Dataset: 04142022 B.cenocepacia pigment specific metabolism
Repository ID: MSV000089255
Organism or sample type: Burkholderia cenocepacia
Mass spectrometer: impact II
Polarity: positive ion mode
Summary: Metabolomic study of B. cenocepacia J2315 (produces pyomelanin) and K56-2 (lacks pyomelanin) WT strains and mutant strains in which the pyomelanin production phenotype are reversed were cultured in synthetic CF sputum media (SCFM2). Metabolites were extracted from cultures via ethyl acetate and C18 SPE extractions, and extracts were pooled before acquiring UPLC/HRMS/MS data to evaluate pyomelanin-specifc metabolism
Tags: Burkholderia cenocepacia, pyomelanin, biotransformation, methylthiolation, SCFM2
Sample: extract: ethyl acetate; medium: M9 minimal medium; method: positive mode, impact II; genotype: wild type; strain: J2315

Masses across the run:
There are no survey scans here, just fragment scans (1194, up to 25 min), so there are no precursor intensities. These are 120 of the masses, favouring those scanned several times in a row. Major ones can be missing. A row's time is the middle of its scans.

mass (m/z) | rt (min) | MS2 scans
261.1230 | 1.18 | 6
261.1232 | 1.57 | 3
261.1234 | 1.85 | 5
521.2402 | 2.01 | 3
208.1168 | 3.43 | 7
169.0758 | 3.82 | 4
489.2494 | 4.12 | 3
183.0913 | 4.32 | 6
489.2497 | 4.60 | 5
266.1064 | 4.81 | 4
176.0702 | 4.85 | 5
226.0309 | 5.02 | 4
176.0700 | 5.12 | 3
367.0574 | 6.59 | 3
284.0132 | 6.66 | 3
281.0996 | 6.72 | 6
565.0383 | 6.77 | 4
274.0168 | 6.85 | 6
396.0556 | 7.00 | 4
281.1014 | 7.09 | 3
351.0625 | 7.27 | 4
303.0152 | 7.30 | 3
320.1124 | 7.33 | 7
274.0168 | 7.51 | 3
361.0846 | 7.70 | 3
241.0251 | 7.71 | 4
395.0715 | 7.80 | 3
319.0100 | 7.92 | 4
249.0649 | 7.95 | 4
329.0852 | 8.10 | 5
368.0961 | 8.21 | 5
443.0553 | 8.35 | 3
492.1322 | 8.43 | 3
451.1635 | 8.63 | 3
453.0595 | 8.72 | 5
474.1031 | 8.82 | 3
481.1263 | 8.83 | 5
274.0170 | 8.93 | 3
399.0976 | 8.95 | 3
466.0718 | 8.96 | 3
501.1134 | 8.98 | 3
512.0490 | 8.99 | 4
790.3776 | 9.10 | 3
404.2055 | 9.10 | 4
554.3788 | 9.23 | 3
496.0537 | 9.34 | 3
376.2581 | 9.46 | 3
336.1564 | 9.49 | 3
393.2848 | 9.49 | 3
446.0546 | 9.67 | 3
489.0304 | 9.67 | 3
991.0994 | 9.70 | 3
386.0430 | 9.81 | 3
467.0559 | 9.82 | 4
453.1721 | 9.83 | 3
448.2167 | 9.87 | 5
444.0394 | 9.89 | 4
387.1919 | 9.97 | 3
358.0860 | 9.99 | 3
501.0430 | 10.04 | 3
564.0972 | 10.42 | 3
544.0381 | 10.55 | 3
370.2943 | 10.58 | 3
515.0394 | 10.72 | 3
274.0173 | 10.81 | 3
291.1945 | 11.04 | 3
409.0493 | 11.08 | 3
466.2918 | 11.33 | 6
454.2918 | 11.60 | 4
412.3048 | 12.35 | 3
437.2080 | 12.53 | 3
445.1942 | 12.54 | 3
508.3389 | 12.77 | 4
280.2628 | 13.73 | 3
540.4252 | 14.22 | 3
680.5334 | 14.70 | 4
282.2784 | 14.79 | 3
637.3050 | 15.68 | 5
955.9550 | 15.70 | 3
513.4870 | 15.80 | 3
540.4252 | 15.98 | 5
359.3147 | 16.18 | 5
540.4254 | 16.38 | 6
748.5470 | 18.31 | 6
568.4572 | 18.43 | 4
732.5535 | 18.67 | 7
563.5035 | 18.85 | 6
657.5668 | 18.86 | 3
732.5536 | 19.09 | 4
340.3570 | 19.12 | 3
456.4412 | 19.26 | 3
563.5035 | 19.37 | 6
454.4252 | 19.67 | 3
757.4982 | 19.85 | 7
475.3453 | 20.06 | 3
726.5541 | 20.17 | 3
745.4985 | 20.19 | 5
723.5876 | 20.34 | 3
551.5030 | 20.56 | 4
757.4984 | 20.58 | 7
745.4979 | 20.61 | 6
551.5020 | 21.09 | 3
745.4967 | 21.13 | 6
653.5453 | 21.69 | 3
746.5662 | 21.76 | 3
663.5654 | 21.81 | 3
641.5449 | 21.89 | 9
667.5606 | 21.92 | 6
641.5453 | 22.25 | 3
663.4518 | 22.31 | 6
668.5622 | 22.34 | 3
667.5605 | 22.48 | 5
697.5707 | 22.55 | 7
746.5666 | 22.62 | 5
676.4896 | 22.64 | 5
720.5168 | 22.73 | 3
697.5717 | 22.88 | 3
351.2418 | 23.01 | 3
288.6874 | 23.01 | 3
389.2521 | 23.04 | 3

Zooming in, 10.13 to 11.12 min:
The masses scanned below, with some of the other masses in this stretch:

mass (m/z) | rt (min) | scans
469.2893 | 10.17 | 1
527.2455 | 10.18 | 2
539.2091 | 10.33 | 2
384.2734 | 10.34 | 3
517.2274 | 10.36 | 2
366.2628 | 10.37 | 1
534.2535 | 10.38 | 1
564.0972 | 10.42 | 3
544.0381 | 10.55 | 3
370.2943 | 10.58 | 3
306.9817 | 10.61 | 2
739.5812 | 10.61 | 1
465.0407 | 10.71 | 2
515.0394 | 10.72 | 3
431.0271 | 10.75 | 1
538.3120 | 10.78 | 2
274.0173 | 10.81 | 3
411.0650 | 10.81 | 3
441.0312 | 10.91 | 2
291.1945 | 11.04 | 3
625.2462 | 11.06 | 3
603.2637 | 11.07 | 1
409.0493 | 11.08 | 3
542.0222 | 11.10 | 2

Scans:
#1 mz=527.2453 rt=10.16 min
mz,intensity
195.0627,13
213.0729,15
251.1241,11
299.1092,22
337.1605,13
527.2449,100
Fragment formulas: 299.1092 C12H20NaO7+, 213.0729 C8H14NaO5+, 195.0627 C8H12NaO4+. C24H40NaO11+; most likely C24H40O11 as [M+Na]+. No structure assigned.

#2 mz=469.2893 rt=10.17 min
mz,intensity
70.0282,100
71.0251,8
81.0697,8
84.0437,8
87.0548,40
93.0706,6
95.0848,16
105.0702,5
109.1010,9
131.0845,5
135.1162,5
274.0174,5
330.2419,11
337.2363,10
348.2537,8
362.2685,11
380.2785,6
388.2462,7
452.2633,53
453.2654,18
Neutral losses: NH3 to 452.2633. Assigned product ions: 452.2633 C24H38NO7+, 362.2685 C22H36NO3+, 330.2419 C21H32NO2+, 95.0848 C7H11+, 87.0548 C3H7N2O+, 70.0282 C3H4NO+. Best ion formula, uncertain: C24H41N2O7+.

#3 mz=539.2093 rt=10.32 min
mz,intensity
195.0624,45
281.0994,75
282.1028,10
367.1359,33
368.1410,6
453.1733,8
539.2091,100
Composition C24H36NaO12+; not identified further.

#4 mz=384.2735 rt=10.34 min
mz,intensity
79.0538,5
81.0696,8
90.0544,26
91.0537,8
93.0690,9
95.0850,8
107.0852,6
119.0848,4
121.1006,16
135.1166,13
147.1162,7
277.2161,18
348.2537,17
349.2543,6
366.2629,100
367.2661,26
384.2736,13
C21H38NO5+; most likely C21H37NO5 as [M+H]+. No structure assigned.

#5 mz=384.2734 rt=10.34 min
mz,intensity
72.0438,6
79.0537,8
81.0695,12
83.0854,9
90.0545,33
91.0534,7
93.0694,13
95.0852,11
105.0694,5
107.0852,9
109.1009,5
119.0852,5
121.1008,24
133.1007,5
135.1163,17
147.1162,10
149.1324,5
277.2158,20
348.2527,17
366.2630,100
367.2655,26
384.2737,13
C21H38NO5+; most likely C21H37NO5 as [M+H]+. No structure assigned.

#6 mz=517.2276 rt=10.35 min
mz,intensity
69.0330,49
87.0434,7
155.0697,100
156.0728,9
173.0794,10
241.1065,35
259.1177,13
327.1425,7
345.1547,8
Fragment formulas: 345.1547 C16H25O8+, 259.1177 C12H19O6+, 241.1065 C12H17O5+, 173.0794 C8H13O4+, 155.0697 C8H11O3+, 69.0330 C4H5O+. Composition C24H37O12+; not identified further.

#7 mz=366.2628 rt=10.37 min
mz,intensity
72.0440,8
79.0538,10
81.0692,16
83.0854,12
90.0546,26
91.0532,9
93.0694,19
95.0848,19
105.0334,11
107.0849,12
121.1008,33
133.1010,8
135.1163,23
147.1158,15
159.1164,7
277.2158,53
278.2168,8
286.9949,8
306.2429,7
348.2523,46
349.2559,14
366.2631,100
Elutes with scan 4, and the two masses fit one molecule, C21H37NO5, as [M+H]+ there and [M+H-H2O]+ here. The ion is then C21H36NO4+.

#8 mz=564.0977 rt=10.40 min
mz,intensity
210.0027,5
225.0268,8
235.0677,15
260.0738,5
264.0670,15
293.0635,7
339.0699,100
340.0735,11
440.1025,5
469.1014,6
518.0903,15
Neutral losses: CH2O2 to 518.0903. Ranked ion formulas (unconfirmed): C16H28N3O15P2+ 0.26.

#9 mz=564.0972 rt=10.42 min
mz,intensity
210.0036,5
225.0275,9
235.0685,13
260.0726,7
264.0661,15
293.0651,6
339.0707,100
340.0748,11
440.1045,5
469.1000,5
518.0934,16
Neutral losses: CH2O2 to 518.0934. Ranked ion formulas (unconfirmed): C16H28N3O15P2+ 0.33.

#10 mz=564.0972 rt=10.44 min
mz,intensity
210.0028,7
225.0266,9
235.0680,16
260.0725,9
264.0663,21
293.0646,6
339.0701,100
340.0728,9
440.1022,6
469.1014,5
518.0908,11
Neutral losses: CH2O2 to 518.0908. Ranked ion formulas (unconfirmed): C16H28N3O15P2+ 0.33.

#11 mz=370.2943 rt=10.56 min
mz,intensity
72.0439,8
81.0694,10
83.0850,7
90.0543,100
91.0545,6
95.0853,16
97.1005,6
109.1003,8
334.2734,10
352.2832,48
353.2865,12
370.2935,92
Composition C21H40NO4+; not identified further.

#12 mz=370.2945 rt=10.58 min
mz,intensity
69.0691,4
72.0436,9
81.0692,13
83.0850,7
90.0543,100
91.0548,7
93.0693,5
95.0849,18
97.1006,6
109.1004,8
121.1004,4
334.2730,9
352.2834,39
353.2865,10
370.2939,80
Composition C21H40NO4+; not identified further.

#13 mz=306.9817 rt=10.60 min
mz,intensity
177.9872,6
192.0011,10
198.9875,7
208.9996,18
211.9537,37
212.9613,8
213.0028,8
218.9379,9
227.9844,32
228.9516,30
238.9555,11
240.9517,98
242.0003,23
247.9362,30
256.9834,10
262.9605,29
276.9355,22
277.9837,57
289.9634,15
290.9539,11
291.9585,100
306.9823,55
Likely inorganic or metal-containing ion.

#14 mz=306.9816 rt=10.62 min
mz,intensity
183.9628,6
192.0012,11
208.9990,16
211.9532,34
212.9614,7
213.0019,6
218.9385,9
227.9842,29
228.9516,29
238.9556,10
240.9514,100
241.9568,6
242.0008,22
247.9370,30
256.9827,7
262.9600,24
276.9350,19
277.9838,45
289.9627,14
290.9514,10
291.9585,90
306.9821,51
Likely inorganic or metal-containing ion.

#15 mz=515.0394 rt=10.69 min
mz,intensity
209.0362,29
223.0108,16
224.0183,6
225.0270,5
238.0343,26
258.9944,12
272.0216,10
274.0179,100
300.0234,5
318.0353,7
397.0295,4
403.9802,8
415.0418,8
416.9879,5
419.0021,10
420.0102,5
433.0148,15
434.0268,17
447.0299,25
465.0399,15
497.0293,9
Ranked ion formulas (unconfirmed): C16H14F3N2O14+ 0.10.

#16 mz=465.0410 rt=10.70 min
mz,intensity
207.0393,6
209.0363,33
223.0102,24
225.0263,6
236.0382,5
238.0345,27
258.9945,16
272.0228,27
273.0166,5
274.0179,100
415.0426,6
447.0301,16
Neutral losses: H2O to 447.0301. Ranked ion formulas (unconfirmed): C19H17N2O8S2+ 0.24.

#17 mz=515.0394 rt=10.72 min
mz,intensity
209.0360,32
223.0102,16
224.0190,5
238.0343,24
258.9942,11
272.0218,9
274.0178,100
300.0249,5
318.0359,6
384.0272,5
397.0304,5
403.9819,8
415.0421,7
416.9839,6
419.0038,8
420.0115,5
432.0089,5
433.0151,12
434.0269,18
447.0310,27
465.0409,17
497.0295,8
Ranked ion formulas (unconfirmed): C16H14F3N2O14+ 0.09.

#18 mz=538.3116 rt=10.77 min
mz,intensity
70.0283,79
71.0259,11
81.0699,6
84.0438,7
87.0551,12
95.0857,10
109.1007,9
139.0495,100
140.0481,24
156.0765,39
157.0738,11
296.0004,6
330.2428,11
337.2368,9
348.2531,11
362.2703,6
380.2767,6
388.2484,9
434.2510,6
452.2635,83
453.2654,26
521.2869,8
Fragments with one fitting formula: 139.0495 C6H7N2O2+, 109.1007 C8H13+, 95.0857 C7H11+, 87.0551 C3H7N2O+, 70.0283 C3H4NO+. Ranked ion formulas (unconfirmed): C27H44N3O8+ 0.60.

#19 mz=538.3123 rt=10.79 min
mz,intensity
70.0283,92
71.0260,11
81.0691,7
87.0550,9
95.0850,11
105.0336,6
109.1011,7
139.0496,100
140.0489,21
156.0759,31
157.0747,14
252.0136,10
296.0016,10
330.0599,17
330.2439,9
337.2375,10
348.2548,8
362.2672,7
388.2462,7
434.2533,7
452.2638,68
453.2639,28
Fragments with one fitting formula: 156.0759 C6H10N3O2+, 139.0496 C6H7N2O2+, 95.0850 C7H11+, 87.0550 C3H7N2O+, 70.0283 C3H4NO+.

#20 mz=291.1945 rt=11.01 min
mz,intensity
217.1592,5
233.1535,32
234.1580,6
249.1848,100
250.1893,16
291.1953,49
Assigned product ions: 249.1848 C16H25O2+, 233.1535 C15H21O2+, 217.1592 C15H21O+. Composition C18H27O3+; not identified further.
Ranked candidates: COC(=O)CC(O)c1cc(C(C)(C)C)c(O)c(C(C)(C)C)c1 as [M+H-H2O]+ 8%; 1-(3,5-ditert-butyl-4-hydroxyphenyl)butane-1,3-dione, CC(=O)CC(=O)c1cc(C(C)(C)C)c(O)c(C(C)(C)C)c1 as [M+H]+ 5%; none of these 87%

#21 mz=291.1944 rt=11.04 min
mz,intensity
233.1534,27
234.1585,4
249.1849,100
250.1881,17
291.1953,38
Composition C18H27O3+; not identified further.
Ranked candidates: COC(=O)CC(O)c1cc(C(C)(C)C)c(O)c(C(C)(C)C)c1 as [M+H-H2O]+ 8%; 1-(3,5-ditert-butyl-4-hydroxyphenyl)butane-1,3-dione, CC(=O)CC(=O)c1cc(C(C)(C)C)c(O)c(C(C)(C)C)c1 as [M+H]+ 5%; none of these 87%

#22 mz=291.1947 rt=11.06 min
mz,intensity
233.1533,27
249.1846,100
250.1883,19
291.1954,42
Composition C18H27O3+; not identified further.
Ranked candidates: COC(=O)CC(O)c1cc(C(C)(C)C)c(O)c(C(C)(C)C)c1 as [M+H-H2O]+ 8%; 1-(3,5-ditert-butyl-4-hydroxyphenyl)butane-1,3-dione, CC(=O)CC(=O)c1cc(C(C)(C)C)c(O)c(C(C)(C)C)c1 as [M+H]+ 5%; none of these 87%

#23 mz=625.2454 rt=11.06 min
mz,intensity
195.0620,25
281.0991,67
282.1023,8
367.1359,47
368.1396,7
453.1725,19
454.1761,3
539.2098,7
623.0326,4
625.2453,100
[M+Na]+ of C28H42O14; best candidate, uncertain: CC1CC(=O)OC(C)CC(=O)OC(C)CC(=O)OC(C)CC(=O)OC(C)CC(=O)OC(C)CC(=O)OC(C)CC(=O)O1.
Ranked candidates for C28H42O14 [M+Na]+: CC1CC(=O)OC(C)CC(=O)OC(C)CC(=O)OC(C)CC(=O)OC(C)CC(=O)OC(C)CC(=O)OC(C)CC(=O)O1 59%; CCC1OC(=O)C(CC)OC(=O)C(CC)OC(=O)C(CC)OC(=O)C(CC)OC(=O)C(CC)OC(=O)C(CC)OC1=O 6%; none of these 35%

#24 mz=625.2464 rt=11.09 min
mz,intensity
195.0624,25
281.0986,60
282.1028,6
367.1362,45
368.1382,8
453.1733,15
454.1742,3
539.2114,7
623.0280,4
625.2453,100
[M+Na]+ of C28H42O14; best candidate, uncertain: CC1CC(=O)OC(C)CC(=O)OC(C)CC(=O)OC(C)CC(=O)OC(C)CC(=O)OC(C)CC(=O)OC(C)CC(=O)O1.
Ranked candidates for C28H42O14 [M+Na]+: CC1CC(=O)OC(C)CC(=O)OC(C)CC(=O)OC(C)CC(=O)OC(C)CC(=O)OC(C)CC(=O)OC(C)CC(=O)O1 59%; CCC1OC(=O)C(CC)OC(=O)C(CC)OC(=O)C(CC)OC(=O)C(CC)OC(=O)C(CC)OC(=O)C(CC)OC1=O 6%; none of these 35%

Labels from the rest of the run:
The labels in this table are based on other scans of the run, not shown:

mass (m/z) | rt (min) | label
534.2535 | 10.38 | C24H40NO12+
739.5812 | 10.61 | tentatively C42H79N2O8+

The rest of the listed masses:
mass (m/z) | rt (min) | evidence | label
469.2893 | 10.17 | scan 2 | tentatively C24H41N2O7+
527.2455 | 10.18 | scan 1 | probably C24H40O11 [M+Na]+
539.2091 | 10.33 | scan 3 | C24H36NaO12+
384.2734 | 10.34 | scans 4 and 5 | probably C21H37NO5 [M+H]+
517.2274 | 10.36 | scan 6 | C24H37O12+
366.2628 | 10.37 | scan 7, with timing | probably [M+H-H2O]+ of the molecule that gives 384.2734 (C21H37NO5)
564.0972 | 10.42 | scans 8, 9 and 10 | no label
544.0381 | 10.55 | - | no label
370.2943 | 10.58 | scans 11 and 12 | C21H40NO4+
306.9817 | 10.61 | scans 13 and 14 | probably an inorganic or metal-containing ion
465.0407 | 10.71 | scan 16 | no label
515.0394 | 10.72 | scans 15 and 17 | no label
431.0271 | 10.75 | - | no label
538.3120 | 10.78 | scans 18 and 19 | no label
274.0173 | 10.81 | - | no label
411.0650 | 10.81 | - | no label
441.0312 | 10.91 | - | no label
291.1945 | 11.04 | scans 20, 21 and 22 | C18H27O3+
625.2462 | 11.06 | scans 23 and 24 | tentatively CC1CC(=O)OC(C)CC(=O)OC(C)CC(=O)OC(C)CC(=O)OC(C)CC(=O)OC(C)CC(=O)OC(C)CC(=O)O1, C28H42O14 [M+Na]+, usually a lab contaminant
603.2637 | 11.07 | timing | probably [M+H]+ of the molecule that gives 625.2462 (C28H42O14), usually a lab contaminant
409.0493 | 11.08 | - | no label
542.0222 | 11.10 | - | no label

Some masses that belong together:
- At 10.34 min, 2 masses probably come from one molecule, C21H37NO5: 384.2734 [M+H]+ and 366.2628 [M+H-H2O]+.
- At 11.06 min, 2 masses probably come from one molecule, tentatively CC1CC(=O)OC(C)CC(=O)OC(C)CC(=O)OC(C)CC(=O)OC(C)CC(=O)OC(C)CC(=O)OC(C)CC(=O)O1 (C28H42O14), usually a lab contaminant: 625.2462 [M+Na]+ and 603.2637 [M+H]+.